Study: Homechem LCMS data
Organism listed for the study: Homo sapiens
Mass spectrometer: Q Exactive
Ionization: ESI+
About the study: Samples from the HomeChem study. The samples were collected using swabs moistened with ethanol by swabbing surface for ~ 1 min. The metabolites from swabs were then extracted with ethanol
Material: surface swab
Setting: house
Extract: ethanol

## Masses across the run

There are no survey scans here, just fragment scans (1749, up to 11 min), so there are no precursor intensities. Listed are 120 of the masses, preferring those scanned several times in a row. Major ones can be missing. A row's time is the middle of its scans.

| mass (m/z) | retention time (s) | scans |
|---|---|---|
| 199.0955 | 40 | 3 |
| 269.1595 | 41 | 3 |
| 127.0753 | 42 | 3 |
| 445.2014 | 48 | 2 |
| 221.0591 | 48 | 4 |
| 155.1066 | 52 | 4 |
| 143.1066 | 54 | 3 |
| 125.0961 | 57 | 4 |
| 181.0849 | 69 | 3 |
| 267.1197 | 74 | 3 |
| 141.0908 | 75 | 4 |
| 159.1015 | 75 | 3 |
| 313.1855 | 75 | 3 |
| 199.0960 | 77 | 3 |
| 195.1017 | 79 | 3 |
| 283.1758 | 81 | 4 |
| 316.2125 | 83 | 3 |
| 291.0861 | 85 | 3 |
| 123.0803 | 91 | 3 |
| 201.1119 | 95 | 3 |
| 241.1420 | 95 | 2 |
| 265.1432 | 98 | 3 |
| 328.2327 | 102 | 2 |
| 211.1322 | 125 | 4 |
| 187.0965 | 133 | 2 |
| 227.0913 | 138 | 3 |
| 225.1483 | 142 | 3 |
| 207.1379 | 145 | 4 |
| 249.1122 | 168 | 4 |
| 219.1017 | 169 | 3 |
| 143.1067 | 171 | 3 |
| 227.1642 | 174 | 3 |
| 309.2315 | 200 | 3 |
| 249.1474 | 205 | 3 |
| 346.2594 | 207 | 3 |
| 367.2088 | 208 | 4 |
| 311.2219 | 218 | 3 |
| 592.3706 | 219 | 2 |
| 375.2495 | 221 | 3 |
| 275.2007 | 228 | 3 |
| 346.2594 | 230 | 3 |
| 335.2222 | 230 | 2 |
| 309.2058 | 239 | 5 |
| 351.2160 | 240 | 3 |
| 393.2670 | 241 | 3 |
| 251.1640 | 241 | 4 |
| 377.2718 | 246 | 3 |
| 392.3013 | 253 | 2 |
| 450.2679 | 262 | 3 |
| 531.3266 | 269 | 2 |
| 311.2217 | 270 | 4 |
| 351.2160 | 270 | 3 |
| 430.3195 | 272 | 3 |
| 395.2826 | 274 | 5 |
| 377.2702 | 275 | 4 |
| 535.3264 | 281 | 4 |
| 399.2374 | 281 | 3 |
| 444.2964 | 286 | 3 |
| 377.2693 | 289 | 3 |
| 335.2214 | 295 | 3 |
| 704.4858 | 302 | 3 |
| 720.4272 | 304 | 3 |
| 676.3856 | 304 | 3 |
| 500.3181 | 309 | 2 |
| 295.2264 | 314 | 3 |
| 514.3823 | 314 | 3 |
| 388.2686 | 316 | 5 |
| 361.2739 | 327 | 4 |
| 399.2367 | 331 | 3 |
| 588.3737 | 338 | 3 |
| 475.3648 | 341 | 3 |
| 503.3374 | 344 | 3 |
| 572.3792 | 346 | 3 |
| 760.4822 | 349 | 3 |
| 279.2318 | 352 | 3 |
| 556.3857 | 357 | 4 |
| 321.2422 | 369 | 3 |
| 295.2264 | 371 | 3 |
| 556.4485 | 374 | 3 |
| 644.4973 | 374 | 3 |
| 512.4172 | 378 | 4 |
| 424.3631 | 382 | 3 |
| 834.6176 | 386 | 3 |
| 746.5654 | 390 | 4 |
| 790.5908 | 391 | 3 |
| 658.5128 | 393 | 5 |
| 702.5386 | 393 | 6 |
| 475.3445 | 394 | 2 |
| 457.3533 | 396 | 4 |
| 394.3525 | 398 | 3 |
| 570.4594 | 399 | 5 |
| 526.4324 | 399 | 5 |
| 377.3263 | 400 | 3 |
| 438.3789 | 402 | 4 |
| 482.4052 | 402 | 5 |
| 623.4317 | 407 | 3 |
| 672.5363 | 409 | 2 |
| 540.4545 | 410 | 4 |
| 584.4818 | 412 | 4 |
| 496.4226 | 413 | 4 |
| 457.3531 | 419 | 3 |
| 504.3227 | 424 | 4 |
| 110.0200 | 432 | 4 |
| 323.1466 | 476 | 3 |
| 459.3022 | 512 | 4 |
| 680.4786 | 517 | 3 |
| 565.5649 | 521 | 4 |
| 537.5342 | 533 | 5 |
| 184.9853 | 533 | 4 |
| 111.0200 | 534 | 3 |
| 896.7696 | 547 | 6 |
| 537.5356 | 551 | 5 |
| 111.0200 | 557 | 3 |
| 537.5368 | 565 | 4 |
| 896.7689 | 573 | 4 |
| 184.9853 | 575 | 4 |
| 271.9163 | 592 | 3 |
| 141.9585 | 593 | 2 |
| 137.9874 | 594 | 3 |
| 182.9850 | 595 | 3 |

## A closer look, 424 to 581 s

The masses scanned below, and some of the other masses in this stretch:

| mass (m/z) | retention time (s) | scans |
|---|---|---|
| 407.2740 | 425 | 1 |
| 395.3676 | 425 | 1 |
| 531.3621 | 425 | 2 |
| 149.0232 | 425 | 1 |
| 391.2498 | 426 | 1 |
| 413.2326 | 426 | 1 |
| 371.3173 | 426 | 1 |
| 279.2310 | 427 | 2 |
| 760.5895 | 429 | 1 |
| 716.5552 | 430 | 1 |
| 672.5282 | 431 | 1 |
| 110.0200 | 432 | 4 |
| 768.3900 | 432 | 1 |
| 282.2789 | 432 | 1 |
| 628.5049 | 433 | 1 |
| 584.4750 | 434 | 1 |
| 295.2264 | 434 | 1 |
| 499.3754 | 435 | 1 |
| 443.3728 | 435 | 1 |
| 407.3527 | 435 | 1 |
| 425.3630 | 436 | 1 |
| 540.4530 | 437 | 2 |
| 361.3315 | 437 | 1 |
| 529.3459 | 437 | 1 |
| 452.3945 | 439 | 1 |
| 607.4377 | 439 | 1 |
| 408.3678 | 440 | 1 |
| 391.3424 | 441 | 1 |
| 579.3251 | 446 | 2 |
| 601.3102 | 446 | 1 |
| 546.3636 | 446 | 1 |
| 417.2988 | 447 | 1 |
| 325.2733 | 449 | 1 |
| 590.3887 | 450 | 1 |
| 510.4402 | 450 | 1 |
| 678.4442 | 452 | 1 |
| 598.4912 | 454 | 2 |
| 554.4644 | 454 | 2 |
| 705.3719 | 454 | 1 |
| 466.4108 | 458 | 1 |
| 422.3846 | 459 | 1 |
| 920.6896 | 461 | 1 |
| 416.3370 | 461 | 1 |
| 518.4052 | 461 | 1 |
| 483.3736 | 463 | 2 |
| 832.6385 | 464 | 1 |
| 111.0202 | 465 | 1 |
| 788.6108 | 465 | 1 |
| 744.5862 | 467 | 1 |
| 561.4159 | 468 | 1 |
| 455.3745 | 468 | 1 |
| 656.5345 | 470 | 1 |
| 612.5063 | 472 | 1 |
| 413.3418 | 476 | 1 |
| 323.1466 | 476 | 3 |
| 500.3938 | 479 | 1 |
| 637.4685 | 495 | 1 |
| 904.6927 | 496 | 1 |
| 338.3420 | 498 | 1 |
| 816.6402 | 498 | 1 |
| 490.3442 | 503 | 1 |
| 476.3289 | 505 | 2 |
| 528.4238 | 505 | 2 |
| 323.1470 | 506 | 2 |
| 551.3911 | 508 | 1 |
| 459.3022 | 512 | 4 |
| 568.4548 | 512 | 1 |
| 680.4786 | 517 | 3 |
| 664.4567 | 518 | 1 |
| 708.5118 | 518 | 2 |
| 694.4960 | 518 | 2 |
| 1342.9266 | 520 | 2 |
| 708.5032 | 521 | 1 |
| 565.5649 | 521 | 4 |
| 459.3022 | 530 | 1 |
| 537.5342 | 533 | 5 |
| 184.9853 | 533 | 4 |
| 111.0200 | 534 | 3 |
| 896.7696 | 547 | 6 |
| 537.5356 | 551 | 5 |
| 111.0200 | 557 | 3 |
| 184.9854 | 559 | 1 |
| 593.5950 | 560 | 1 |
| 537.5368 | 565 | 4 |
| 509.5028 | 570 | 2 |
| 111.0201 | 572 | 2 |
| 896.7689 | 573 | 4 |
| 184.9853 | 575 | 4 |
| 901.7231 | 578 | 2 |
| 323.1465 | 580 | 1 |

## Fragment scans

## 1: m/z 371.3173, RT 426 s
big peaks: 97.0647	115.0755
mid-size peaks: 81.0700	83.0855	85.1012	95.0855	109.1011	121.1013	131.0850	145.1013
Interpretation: Ion formula probably C22H43O4+. This ion alone may not settle the call.
Peak assignments: m/z 81.0700 C6H9+; m/z 83.0855 C6H11+; m/z 85.1012 C6H13+; m/z 95.0855 C7H11+; m/z 97.0647 C6H9O+; m/z 109.1011 C8H13+; m/z 115.0755 C6H11O2+; m/z 121.1013 C9H13+; m/z 131.0850 C10H11+; m/z 145.1013 C11H13+

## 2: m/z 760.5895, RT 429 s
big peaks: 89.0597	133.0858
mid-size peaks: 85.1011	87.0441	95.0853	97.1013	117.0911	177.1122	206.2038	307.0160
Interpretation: Ion C42H83NO8P+, likely [M+NH4]+ of C42H79O8P; structure open. This scan alone may not settle the call.
Chance of each structure for C42H79O8P [M+NH4]+: CCCCCCCCC=CCCCCCCCC(=O)OCC(COP(=O)(O)OCCC)OC(=O)CCCCCCCC=CCCCCCCCC: 0.09; CCCCCCCCCC=CCCCCCCCC(=O)OCC(COP(=O)(O)OC)OC(=O)CCCCCCCC=CCCCCCCCCC: 0.06; not listed: 0.85
Peak assignments: m/z 85.1011 C6H13+; m/z 87.0441 C4H7O2+; m/z 95.0853 C7H11+; m/z 97.1013 C7H13+; m/z 117.0911 C6H13O2+

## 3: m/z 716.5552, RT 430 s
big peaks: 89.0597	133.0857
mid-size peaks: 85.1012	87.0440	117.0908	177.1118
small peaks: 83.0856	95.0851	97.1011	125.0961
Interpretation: [M+NH4]+ of C36H74O12; a weak lead is CCCCCCCCCCCCCCOCCOCCOCCOCCOCCOCCOCCOCCOCCOCCOCCO or something close to it.
Peak assignments: m/z 83.0856 C6H11+; m/z 85.1012 C6H13+; m/z 87.0440 C4H7O2+; m/z 89.0597 C4H9O2+; m/z 97.1011 C7H13+; m/z 117.0908 C6H13O2+; m/z 133.0857 C6H13O3+; m/z 177.1118 C8H17O4+

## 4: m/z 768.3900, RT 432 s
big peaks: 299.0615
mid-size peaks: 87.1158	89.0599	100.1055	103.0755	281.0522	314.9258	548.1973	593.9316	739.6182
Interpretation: Fragments with one fitting formula: 103.0755 C5H11O2+, 89.0599 C4H9O2+.

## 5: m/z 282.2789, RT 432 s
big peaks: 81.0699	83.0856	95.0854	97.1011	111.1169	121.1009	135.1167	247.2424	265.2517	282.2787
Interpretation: A weak lead: FA 18:1 amide, C18H35NO, [M+H]+.
Peak assignments: m/z 81.0699 C6H9+; m/z 83.0856 C6H11+; m/z 95.0854 C7H11+; m/z 97.1011 C7H13+; m/z 111.1169 C8H15+; m/z 121.1009 C9H13+; m/z 135.1167 C10H15+; m/z 247.2424 C18H31+ loss of H2O + NH3; m/z 265.2517 C18H33O+ loss of NH3; m/z 282.2787 precursor

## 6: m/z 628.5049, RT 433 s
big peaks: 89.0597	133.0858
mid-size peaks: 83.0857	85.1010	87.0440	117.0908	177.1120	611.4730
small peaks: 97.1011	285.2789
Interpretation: Fragments with one fitting formula: 89.0597 C4H9O2+, 87.0440 C4H7O2+, 85.1010 C6H13+, 83.0857 C6H11+. Possible markers: 89.0597 (polyethylene glycol unit).

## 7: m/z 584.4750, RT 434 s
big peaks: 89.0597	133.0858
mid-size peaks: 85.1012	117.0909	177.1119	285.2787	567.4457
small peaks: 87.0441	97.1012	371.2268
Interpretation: [M+NH4]+ of C30H62O9; a weak lead is CCCCCCCCCCCCCCOCCOCCOCCOCCOCCOCCOCCOCCO or something close to it. Likely class: Organooxygen compounds.
Peak assignments: m/z 85.1012 C6H13+; m/z 87.0441 C4H7O2+; m/z 89.0597 C4H9O2+; m/z 97.1012 C7H13+; m/z 117.0909 C6H13O2+; m/z 133.0858 C6H13O3+; m/z 177.1119 C8H17O4+; m/z 285.2787 C18H37O2+; m/z 371.2268 C16H35O9+; m/z 567.4457 C30H63O9+ loss of NH3

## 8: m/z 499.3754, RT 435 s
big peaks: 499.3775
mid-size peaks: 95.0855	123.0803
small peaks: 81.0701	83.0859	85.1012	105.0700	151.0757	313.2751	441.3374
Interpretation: Ion formula probably C32H51O4+. This scan alone may not settle the call.
Peak assignments: m/z 81.0701 C6H9+; m/z 83.0859 C6H11+; m/z 85.1012 C6H13+; m/z 95.0855 C7H11+; m/z 105.0700 C8H9+; m/z 123.0803 C8H11O+; m/z 151.0757 C9H11O2+; m/z 313.2751 C19H37O3+; m/z 441.3374 C29H45O3+ loss of C3H6O; m/z 499.3775 precursor

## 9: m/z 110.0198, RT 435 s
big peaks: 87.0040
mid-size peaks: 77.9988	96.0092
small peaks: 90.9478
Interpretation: Likely inorganic or metal-containing ion.

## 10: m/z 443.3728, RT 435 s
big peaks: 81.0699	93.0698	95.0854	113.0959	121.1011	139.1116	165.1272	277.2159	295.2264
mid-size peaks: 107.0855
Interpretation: Fragments with one fitting formula: 121.1011 C9H13+, 107.0855 C8H11+, 95.0854 C7H11+, 93.0698 C7H9+, 81.0699 C6H9+. Ranked ion formulas (unconfirmed): C26H51O5+ 0.36.

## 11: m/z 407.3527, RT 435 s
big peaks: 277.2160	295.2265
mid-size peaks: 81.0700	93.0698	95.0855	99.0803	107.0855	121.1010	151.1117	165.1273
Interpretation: Ion formula probably C26H47O3+.
Chance of each structure for C26H46O3 [M+H]+: 2-ethylhexyl 9-(5-pentylfuran-2-yl)nonanoate, CCCCCc1ccc(CCCCCCCCC(=O)OCC(CC)CCCC)o1: 0.10; 2-ethylhexyl 8-(5-hexylfuran-2-yl)octanoate, CCCCCCc1ccc(CCCCCCCC(=O)OCC(CC)CCCC)o1: 0.07; not listed: 0.83
Peak assignments: m/z 81.0700 C6H9+; m/z 93.0698 C7H9+; m/z 95.0855 C7H11+; m/z 99.0803 C6H11O+; m/z 107.0855 C8H11+; m/z 121.1010 C9H13+; m/z 151.1117 C10H15O+; m/z 165.1273 C11H17O+; m/z 277.2160 C18H29O2+; m/z 295.2265 C18H31O3+

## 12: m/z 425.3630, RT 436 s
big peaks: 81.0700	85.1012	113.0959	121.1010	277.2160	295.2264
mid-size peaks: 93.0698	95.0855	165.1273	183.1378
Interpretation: Ranked ion formulas (unconfirmed): C26H49O4+ 0.70. The first would be C26H48O4 as [M+H]+. Assuming C26H49O4+: assigned ions: 295.2264 C18H31O3+, 183.1378 C11H19O2+, 165.1273 C11H17O+, 121.1010 C9H13+, 113.0959 C7H13O+, 95.0855 C7H11+, 93.0698 C7H9+, 85.1012 C6H13+, 81.0700 C6H9+.

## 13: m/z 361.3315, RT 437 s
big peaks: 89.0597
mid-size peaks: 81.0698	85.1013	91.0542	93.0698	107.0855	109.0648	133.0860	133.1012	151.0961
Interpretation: [M+H]+ of C21H44O4; probably 2-[2-(2-pentadecoxyethoxy)ethoxy]ethanol, CCCCCCCCCCCCCCCOCCOCCOCCO or a near isomer. Likely class: Organooxygen compounds.
Peak assignments: m/z 81.0698 C6H9+; m/z 85.1013 C6H13+; m/z 91.0542 C7H7+; m/z 93.0698 C7H9+; m/z 107.0855 C8H11+; m/z 109.0648 C7H9O+; m/z 133.1012 C10H13+; m/z 151.0961 C6H15O4+

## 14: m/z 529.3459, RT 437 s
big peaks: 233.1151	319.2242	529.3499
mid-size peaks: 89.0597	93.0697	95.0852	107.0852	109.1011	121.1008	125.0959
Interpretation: Fragments with one fitting formula: 121.1008 C9H13+, 109.1011 C8H13+, 107.0852 C8H11+, 95.0852 C7H11+, 93.0697 C7H9+, 89.0597 C4H9O2+. Possible markers: 89.0597 (polyethylene glycol unit).

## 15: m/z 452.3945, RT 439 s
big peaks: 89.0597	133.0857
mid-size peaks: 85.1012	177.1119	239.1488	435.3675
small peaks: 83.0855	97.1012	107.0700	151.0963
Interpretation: [M+NH4]+ of C24H50O6; probably CCCCCCCCCCCCCCOCCOCCOCCOCCOCCO or a near isomer. Likely class: Organooxygen compounds.
Peak assignments: m/z 85.1012 C6H13+; m/z 239.1488 C10H23O6+; m/z 435.3675 C24H51O6+ loss of NH3

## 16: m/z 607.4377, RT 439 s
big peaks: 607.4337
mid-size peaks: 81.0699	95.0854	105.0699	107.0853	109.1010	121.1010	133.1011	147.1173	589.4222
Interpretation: Composition C39H59O5+; not identified further. This scan alone may not settle the call.
Peak assignments: m/z 81.0699 C6H9+; m/z 95.0854 C7H11+; m/z 105.0699 C8H9+; m/z 107.0853 C8H11+; m/z 109.1010 C8H13+; m/z 121.1010 C9H13+; m/z 133.1011 C10H13+; m/z 147.1173 C11H15+; m/z 589.4222 C39H57O4+ loss of H2O; m/z 607.4337 precursor

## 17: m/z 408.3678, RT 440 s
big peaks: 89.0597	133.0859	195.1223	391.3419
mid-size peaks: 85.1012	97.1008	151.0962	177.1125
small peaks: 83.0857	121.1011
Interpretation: [M+NH4]+ of C22H46O5; a weak lead is 2-[2-[2-(2-tetradecoxyethoxy)ethoxy]ethoxy]ethanol, CCCCCCCCCCCCCCOCCOCCOCCOCCO or something close to it. Likely class: Organooxygen compounds.
Peak assignments: m/z 83.0857 C6H11+; m/z 85.1012 C6H13+; m/z 97.1008 C7H13+; m/z 121.1011 C9H13+; m/z 151.0962 C6H15O4+; m/z 195.1223 C8H19O5+; m/z 391.3419 C22H47O5+ loss of NH3

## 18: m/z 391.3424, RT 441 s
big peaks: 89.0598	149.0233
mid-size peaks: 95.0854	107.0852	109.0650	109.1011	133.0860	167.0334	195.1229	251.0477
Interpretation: Appears at about the same time as scan 17, and together they fit one molecule, C22H46O5, as [M+NH4]+ there and [M+H]+ here. The ion is then C22H47O5+.

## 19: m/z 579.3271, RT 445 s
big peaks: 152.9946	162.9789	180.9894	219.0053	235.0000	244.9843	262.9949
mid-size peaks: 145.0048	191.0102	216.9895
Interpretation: Ion formula probably C28H52O10P+.
Peak assignments: m/z 145.0048 C5H6O3P+; m/z 152.9946 C3H6O5P+; m/z 162.9789 C4H4O5P+; m/z 180.9894 C4H6O6P+; m/z 191.0102 C6H8O5P+; m/z 216.9895 C7H6O6P+; m/z 219.0053 C7H8O6P+; m/z 235.0000 C7H8O7P+; m/z 244.9843 C8H6O7P+; m/z 262.9949 C8H8O8P+

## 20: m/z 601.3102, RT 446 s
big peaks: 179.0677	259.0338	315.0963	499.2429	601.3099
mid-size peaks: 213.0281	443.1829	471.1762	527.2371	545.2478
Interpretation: Ion C28H51NaO10P+, likely [M+Na]+ of C28H51O10P; structure open.
Peak assignments: m/z 179.0677 C8H12NaO3+; m/z 213.0281 C7H11NaO4P+; m/z 259.0338 C8H13NaO6P+; m/z 315.0963 C12H21NaO6P+; m/z 443.1829 C19H33NaO8P+; m/z 471.1762 C20H33NaO9P+; m/z 527.2371 C24H41NaO9P+ loss of C4H10O; m/z 545.2478 C24H43NaO10P+ loss of C4H8; m/z 601.3099 precursor

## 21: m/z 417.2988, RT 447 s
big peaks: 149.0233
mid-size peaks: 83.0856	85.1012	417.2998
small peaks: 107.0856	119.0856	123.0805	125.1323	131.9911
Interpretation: Ion C26H41O4+, likely [M+H]+ of C26H40O4; structure open.
Chance of each structure for C26H40O4 [M+H]+: CCCCCC=CCCOC(=O)c1ccccc1C(=O)OCCCCCCCCC (in silico): 0.13; not listed: 0.87
Peak assignments: m/z 83.0856 C6H11+; m/z 85.1012 C6H13+; m/z 125.1323 C9H17+; m/z 149.0233 C8H5O3+; m/z 417.2998 precursor

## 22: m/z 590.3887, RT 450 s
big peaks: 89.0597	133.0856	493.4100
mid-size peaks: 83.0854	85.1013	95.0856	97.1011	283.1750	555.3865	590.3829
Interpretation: Ion formula probably C27H60NO10S+.
Chance of each structure for C27H56O10S [M+NH4]+: CCCCCCCCCCCCCCCOCCOCCOCCOCCOCCOCCOS(=O)(=O)O: 0.49; not listed: 0.51
Peak assignments: m/z 83.0854 C6H11+; m/z 85.1013 C6H13+; m/z 89.0597 C4H9O2+; m/z 95.0856 C7H11+; m/z 97.1011 C7H13+; m/z 133.0856 C6H13O3+; m/z 283.1750 C12H27O7+; m/z 493.4100 C27H57O7+ loss of H3NO3S

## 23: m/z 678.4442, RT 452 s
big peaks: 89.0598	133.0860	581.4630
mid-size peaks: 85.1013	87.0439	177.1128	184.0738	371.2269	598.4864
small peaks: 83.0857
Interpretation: Ion C31H68NO12S+, likely [M+NH4]+ of C31H64O12S; structure open.
Chance of each structure for C31H64O12S [M+NH4]+: CCCCCCCCCCCCCCCOCCOCCOCCOCCOCCOCCOCCOCCOS(=O)(=O)O (in silico): 0.17; not listed: 0.83
Peak assignments: m/z 83.0857 C6H11+; m/z 85.1013 C6H13+; m/z 87.0439 C4H7O2+; m/z 89.0598 C4H9O2+; m/z 133.0860 C6H13O3+; m/z 177.1128 C8H17O4+; m/z 581.4630 C31H65O9+ loss of H3NO3S

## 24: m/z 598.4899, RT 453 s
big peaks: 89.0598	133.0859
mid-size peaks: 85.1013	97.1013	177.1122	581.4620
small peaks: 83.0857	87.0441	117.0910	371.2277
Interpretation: [M+NH4]+ of C31H64O9; a weak lead is CCCCCCCCCCCCCCCOCCOCCOCCOCCOCCOCCOCCOCCO or something close to it. Likely class: Organooxygen compounds.
Peak assignments: m/z 85.1013 C6H13+; m/z 87.0441 C4H7O2+; m/z 97.1013 C7H13+; m/z 581.4620 C31H65O9+ loss of NH3

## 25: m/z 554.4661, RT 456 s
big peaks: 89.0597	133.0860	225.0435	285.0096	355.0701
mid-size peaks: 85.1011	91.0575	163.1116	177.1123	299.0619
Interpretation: [M+NH4]+ of C29H60O8; a weak lead is CCCCCCCCCCCCCCCOCCOCCOCCOCCOCCOCCOCCO or something close to it. Likely class: Organooxygen compounds.
Chance of each structure for C29H60O8 [M+NH4]+: CCCCCCCCCCCCCCCOCCOCCOCCOCCOCCOCCOCCO: 0.42; not listed: 0.58
Peak assignments: m/z 85.1011 C6H13+; m/z 163.1116 C11H15O+

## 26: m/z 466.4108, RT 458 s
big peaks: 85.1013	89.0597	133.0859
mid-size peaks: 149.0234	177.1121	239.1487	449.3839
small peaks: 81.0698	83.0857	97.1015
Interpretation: [M+NH4]+ of C25H52O6; a weak lead is CCCCCCCCCCCCCCCOCCOCCOCCOCCOCCO or something close to it. Likely class: Organooxygen compounds.
Peak assignments: m/z 83.0857 C6H11+; m/z 85.1013 C6H13+; m/z 239.1487 C10H23O6+; m/z 449.3839 C25H53O6+ loss of NH3

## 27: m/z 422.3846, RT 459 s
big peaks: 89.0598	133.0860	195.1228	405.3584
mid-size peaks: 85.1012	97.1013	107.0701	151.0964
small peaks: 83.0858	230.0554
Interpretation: [M+NH4]+ of C23H48O5; a weak lead is 2-[2-[2-(2-pentadecoxyethoxy)ethoxy]ethoxy]ethanol, CCCCCCCCCCCCCCCOCCOCCOCCOCCO or something close to it. Likely class: Organooxygen compounds.
Peak assignments: m/z 83.0858 C6H11+; m/z 85.1012 C6H13+; m/z 97.1013 C7H13+; m/z 107.0701 C4H11O3+; m/z 151.0964 C6H15O4+; m/z 195.1228 C8H19O5+; m/z 405.3584 C23H49O5+ loss of NH3

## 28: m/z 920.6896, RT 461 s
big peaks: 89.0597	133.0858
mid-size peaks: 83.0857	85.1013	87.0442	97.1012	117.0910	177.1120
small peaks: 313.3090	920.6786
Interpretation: [M+NH4]+ of C46H94O16; a weak lead is CCCCCCCCCCCCCCCCOCCOCCOCCOCCOCCOCCOCCOCCOCCOCCOCCOCCOCCOCCOCCO or something close to it. Likely class: Organooxygen compounds.
Chance of each structure for C46H94O16 [M+NH4]+: CCCCCCCCCCCCCCCCOCCOCCOCCOCCOCCOCCOCCOCCOCCOCCOCCOCCOCCOCCOCCO: 0.37; not listed: 0.63
Peak assignments: m/z 83.0857 C6H11+; m/z 85.1013 C6H13+; m/z 87.0442 C4H7O2+; m/z 89.0597 C4H9O2+; m/z 97.1012 C7H13+; m/z 117.0910 C6H13O2+; m/z 133.0858 C6H13O3+; m/z 177.1120 C8H17O4+; m/z 313.3090 C20H41O2+; m/z 920.6786 precursor

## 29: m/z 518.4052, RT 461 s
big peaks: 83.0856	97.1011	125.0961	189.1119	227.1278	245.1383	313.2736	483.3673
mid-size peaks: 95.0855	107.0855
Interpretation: Ion formula probably C28H56NO7+.
Peak assignments: m/z 83.0856 C6H11+; m/z 95.0855 C7H11+; m/z 97.1011 C7H13+; m/z 107.0855 C8H11+; m/z 189.1119 C9H17O4+; m/z 227.1278 C12H19O4+; m/z 245.1383 C12H21O5+; m/z 313.2736 C19H37O3+; m/z 483.3673 C28H51O6+ loss of H2O + NH3

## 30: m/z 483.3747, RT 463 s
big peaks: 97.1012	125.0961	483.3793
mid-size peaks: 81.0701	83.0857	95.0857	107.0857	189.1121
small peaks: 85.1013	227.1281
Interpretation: Fragments with one fitting formula: 107.0857 C8H11+, 97.1012 C7H13+, 95.0857 C7H11+, 85.1013 C6H13+, 83.0857 C6H11+, 81.0701 C6H9+.

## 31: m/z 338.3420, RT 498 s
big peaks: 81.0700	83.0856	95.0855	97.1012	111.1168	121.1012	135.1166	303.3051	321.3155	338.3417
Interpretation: Ion C22H44NO+, likely [M+H]+ of C22H43NO; structure open.
Peak assignments: m/z 81.0700 C6H9+; m/z 83.0856 C6H11+; m/z 95.0855 C7H11+; m/z 97.1012 C7H13+; m/z 111.1168 C8H15+; m/z 121.1012 C9H13+; m/z 135.1166 C10H15+; m/z 303.3051 C22H39+ loss of H2O + NH3; m/z 321.3155 C22H41O+ loss of NH3; m/z 338.3417 precursor

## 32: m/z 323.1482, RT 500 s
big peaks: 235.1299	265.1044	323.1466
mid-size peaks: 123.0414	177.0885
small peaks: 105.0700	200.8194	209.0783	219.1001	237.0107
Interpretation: Ion C15H24NaO6+, likely [M+Na]+ of C15H24O6; structure open.
Peak assignments: m/z 105.0700 C8H9+; m/z 123.0414 C5H8NaO2+; m/z 177.0885 C9H14NaO2+; m/z 209.0783 C9H14NaO4+; m/z 219.1001 C11H16NaO3+; m/z 235.1299 C12H20NaO3+ loss of C3H4O3; m/z 265.1044 C12H18NaO5+ loss of C3H6O; m/z 323.1466 precursor

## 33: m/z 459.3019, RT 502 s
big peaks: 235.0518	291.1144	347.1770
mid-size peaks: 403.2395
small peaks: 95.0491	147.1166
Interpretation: Ion C28H44O3P+, likely [M+H]+ of C28H43O3P; structure open. Likely class: Benzene and substituted derivatives.
Chance of each structure for C28H43O3P [M+H]+: bis(2,4-ditert-butylphenyl) hydrogen phosphite, CC(C)(C)c1ccc(OP(O)Oc2ccc(C(C)(C)C)cc2C(C)(C)C)c(C(C)(C)C)c1: 0.49; bis(3,5-ditert-butylphenyl) hydrogen phosphite, CC(C)(C)c1cc(OP(O)Oc2cc(C(C)(C)C)cc(C(C)(C)C)c2)cc(C(C)(C)C)c1: 0.03; bis(3,4-ditert-butylphenyl) hydrogen phosphite, CC(C)(C)c1ccc(OP(O)Oc2ccc(C(C)(C)C)c(C(C)(C)C)c2)cc1C(C)(C)C: 0.03; not listed: 0.45
Peak assignments: m/z 235.0518 C12H12O3P+; m/z 291.1144 C16H20O3P+; m/z 347.1770 C20H28O3P+; m/z 403.2395 C24H36O3P+ loss of C4H8

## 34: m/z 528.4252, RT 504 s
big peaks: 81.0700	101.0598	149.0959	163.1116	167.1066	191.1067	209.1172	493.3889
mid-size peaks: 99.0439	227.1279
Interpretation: Ion C30H58NO6+, likely [M+NH4]+ of C30H54O6; structure open.
Peak assignments: m/z 81.0700 C6H9+; m/z 99.0439 C5H7O2+; m/z 101.0598 C5H9O2+; m/z 149.0959 C10H13O+; m/z 163.1116 C11H15O+; m/z 167.1066 C10H15O2+; m/z 191.1067 C12H15O2+; m/z 209.1172 C12H17O3+; m/z 227.1279 C12H19O4+; m/z 493.3889 C30H53O5+ loss of H2O + NH3

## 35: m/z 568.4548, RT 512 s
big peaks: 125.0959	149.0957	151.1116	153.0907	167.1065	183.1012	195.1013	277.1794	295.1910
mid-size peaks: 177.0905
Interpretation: Ion C33H62NO6+, likely [M+NH4]+ of C33H58O6; structure open.
Peak assignments: m/z 149.0957 C10H13O+; m/z 151.1116 C10H15O+; m/z 153.0907 C9H13O2+; m/z 167.1065 C10H15O2+; m/z 177.0905 C11H13O2+; m/z 183.1012 C10H15O3+; m/z 195.1013 C11H15O3+; m/z 277.1794 C17H25O3+; m/z 295.1910 C17H27O4+

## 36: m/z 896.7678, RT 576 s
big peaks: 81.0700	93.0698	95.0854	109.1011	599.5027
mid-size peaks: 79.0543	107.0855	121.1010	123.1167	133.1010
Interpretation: Level 3: TG 54:6 | C57H98O6 | [M+NH4]+.
Peak assignments: m/z 79.0543 C6H7+; m/z 81.0700 C6H9+; m/z 93.0698 C7H9+; m/z 95.0854 C7H11+; m/z 107.0855 C8H11+; m/z 109.1011 C8H13+; m/z 121.1010 C9H13+; m/z 123.1167 C9H15+; m/z 133.1010 C10H13+; m/z 599.5027 C39H67O4+

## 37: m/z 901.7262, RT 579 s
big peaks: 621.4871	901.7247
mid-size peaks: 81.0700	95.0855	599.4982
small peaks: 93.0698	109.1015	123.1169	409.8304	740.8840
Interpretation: Comes out with scan 36, and the two masses fit one molecule, C57H98O6, as [M+NH4]+ there and [M+Na]+ here. So this ion is probably C57H98NaO6+.
Peak assignments: m/z 81.0700 C6H9+; m/z 93.0698 C7H9+; m/z 95.0855 C7H11+; m/z 109.1015 C8H13+; m/z 123.1169 C9H15+; m/z 599.4982 C37H68NaO4+; m/z 901.7247 precursor

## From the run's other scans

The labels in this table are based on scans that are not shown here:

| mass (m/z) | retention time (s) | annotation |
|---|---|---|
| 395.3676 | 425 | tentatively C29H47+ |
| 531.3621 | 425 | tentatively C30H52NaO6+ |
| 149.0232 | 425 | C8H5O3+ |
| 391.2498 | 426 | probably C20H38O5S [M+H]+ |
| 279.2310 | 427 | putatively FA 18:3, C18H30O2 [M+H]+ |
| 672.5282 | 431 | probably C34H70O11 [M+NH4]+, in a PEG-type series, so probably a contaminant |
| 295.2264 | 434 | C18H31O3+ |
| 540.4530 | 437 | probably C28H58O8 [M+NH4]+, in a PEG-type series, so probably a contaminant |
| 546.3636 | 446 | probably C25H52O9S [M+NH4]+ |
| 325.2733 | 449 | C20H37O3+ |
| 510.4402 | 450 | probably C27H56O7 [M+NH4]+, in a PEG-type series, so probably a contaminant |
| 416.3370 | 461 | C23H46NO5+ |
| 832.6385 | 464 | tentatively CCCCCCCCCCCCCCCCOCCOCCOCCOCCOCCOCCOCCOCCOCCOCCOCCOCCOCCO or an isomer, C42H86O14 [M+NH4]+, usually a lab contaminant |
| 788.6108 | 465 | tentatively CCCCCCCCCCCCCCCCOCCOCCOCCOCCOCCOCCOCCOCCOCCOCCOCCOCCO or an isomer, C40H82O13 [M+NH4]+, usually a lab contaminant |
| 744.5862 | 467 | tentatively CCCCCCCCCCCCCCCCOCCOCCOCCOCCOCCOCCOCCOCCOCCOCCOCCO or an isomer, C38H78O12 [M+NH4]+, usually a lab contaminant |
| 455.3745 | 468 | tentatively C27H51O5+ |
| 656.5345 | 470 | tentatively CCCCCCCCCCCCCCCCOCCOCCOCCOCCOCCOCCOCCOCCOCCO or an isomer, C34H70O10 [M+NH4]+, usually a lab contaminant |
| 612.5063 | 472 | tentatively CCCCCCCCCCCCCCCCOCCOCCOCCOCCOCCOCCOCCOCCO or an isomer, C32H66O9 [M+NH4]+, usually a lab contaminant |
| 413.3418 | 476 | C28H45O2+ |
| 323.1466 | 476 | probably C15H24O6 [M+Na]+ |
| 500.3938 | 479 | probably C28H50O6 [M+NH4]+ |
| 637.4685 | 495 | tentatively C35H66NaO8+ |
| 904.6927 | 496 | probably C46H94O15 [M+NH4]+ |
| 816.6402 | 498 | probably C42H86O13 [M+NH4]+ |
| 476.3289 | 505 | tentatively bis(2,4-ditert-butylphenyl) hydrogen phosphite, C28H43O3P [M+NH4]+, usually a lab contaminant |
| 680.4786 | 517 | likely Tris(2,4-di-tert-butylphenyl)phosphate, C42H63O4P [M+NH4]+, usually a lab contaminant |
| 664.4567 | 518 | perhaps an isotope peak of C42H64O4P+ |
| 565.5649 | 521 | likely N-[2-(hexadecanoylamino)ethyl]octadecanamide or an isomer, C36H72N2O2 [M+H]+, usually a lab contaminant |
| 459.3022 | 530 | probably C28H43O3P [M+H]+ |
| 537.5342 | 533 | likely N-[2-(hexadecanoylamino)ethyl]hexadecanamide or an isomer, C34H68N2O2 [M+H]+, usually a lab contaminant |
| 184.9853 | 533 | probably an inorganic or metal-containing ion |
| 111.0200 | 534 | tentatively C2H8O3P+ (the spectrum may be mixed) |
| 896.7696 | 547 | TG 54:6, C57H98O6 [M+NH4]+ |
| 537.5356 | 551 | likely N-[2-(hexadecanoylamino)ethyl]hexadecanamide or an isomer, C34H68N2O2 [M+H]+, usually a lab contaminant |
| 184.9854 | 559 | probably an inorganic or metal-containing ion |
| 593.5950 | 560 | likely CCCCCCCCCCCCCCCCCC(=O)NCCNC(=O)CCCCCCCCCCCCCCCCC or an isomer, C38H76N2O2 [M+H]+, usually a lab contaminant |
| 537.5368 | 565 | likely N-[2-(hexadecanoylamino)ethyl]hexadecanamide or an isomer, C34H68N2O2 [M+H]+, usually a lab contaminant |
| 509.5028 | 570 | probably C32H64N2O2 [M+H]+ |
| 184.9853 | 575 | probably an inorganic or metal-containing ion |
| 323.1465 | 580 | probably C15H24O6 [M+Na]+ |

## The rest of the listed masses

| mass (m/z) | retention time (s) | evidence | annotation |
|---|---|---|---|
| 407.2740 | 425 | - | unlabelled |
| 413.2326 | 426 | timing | probably [M+Na]+ of the molecule that gives 391.2498 (C20H38O5S) |
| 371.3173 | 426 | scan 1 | tentatively C22H43O4+ |
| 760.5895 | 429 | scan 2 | probably C42H79O8P [M+NH4]+ |
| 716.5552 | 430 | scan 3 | tentatively CCCCCCCCCCCCCCOCCOCCOCCOCCOCCOCCOCCOCCOCCOCCOCCO or an isomer, C36H74O12 [M+NH4]+, usually a lab contaminant |
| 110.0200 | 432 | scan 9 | probably an inorganic or metal-containing ion |
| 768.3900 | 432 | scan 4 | unlabelled |
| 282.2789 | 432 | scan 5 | tentatively FA 18:1 amide, C18H35NO [M+H]+, usually a lab contaminant |
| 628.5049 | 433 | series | probably an ethoxylated polymer, one of a series 44.026 Da apart in neutral mass |
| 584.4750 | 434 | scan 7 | tentatively CCCCCCCCCCCCCCOCCOCCOCCOCCOCCOCCOCCOCCO or an isomer, C30H62O9 [M+NH4]+, usually a lab contaminant |
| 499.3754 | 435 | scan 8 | tentatively C32H51O4+ |
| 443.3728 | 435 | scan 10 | unlabelled |
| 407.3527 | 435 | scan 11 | tentatively C26H47O3+ |
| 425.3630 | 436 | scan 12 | unlabelled |
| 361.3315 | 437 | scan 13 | likely 2-[2-(2-pentadecoxyethoxy)ethoxy]ethanol or an isomer, C21H44O4 [M+H]+, usually a lab contaminant |
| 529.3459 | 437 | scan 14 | unlabelled |
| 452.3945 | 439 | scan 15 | likely CCCCCCCCCCCCCCOCCOCCOCCOCCOCCO or an isomer, C24H50O6 [M+NH4]+, usually a lab contaminant |
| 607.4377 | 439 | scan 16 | probably C39H59O5+ |
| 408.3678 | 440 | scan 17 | tentatively 2-[2-[2-(2-tetradecoxyethoxy)ethoxy]ethoxy]ethanol or an isomer, C22H46O5 [M+NH4]+, usually a lab contaminant |
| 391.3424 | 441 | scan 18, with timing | probably [M+H]+ of the molecule that gives 408.3678 (C22H46O5), usually a lab contaminant |
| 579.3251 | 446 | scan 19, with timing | probably [M+H]+ of the molecule that gives 601.3102 (C28H51O10P) |
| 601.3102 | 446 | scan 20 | probably C28H51O10P [M+Na]+ |
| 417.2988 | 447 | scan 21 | probably C26H40O4 [M+H]+ |
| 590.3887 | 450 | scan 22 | tentatively C27H60NO10S+ |
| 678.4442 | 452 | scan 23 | probably C31H64O12S [M+NH4]+ |
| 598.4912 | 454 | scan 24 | tentatively CCCCCCCCCCCCCCCOCCOCCOCCOCCOCCOCCOCCOCCO or an isomer, C31H64O9 [M+NH4]+, usually a lab contaminant |
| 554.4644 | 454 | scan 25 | tentatively CCCCCCCCCCCCCCCOCCOCCOCCOCCOCCOCCOCCO or an isomer, C29H60O8 [M+NH4]+, usually a lab contaminant |
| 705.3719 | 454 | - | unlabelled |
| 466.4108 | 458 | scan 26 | tentatively CCCCCCCCCCCCCCCOCCOCCOCCOCCOCCO or an isomer, C25H52O6 [M+NH4]+, usually a lab contaminant |
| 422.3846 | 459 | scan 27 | tentatively 2-[2-[2-(2-pentadecoxyethoxy)ethoxy]ethoxy]ethanol or an isomer, C23H48O5 [M+NH4]+, usually a lab contaminant |
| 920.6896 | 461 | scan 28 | tentatively CCCCCCCCCCCCCCCCOCCOCCOCCOCCOCCOCCOCCOCCOCCOCCOCCOCCOCCOCCOCCO or an isomer, C46H94O16 [M+NH4]+, usually a lab contaminant |
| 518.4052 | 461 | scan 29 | tentatively C28H56NO7+ |
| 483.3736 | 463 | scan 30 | unlabelled |
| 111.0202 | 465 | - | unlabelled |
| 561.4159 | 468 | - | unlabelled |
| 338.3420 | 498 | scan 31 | probably C22H43NO [M+H]+ |
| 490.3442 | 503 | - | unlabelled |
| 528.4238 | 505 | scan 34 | probably C30H54O6 [M+NH4]+ |
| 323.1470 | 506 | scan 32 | probably C15H24O6 [M+Na]+ |
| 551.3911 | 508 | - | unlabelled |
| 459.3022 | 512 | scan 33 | probably C28H43O3P [M+H]+ |
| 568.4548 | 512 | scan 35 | probably C33H58O6 [M+NH4]+ |
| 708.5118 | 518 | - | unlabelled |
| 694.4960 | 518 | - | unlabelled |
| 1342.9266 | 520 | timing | probably [2M+NH4]+ of the molecule that gives 680.4786 (likely Tris(2,4-di-tert-butylphenyl)phosphate), usually a lab contaminant |
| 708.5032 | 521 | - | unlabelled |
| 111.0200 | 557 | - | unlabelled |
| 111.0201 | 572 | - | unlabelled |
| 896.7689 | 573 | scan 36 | TG 54:6, C57H98O6 [M+NH4]+ |
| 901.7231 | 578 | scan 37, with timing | probably [M+Na]+ of the molecule that gives 896.7689 (TG 54:6) |

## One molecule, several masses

- At 426 s, 2 masses probably come from one molecule, C20H38O5S: 391.2498 [M+H]+ and 413.2326 [M+Na]+.
- At 440 s, 2 masses probably come from one molecule, tentatively 2-[2-[2-(2-tetradecoxyethoxy)ethoxy]ethoxy]ethanol or an isomer (C22H46O5), usually a lab contaminant: 408.3678 [M+NH4]+ and 391.3424 [M+H]+.
- At 446 s, 2 masses probably come from one molecule, C28H51O10P: 601.3102 [M+Na]+ and 579.3251 [M+H]+.
- At 517 s, 2 masses probably come from one molecule, likely Tris(2,4-di-tert-butylphenyl)phosphate (C42H63O4P), usually a lab contaminant: 680.4786 [M+NH4]+ and 1342.9266 [2M+NH4]+.
- At 573 s, 2 masses probably come from one molecule, TG 54:6 (C57H98O6): 896.7689 [M+NH4]+ and 901.7231 [M+Na]+.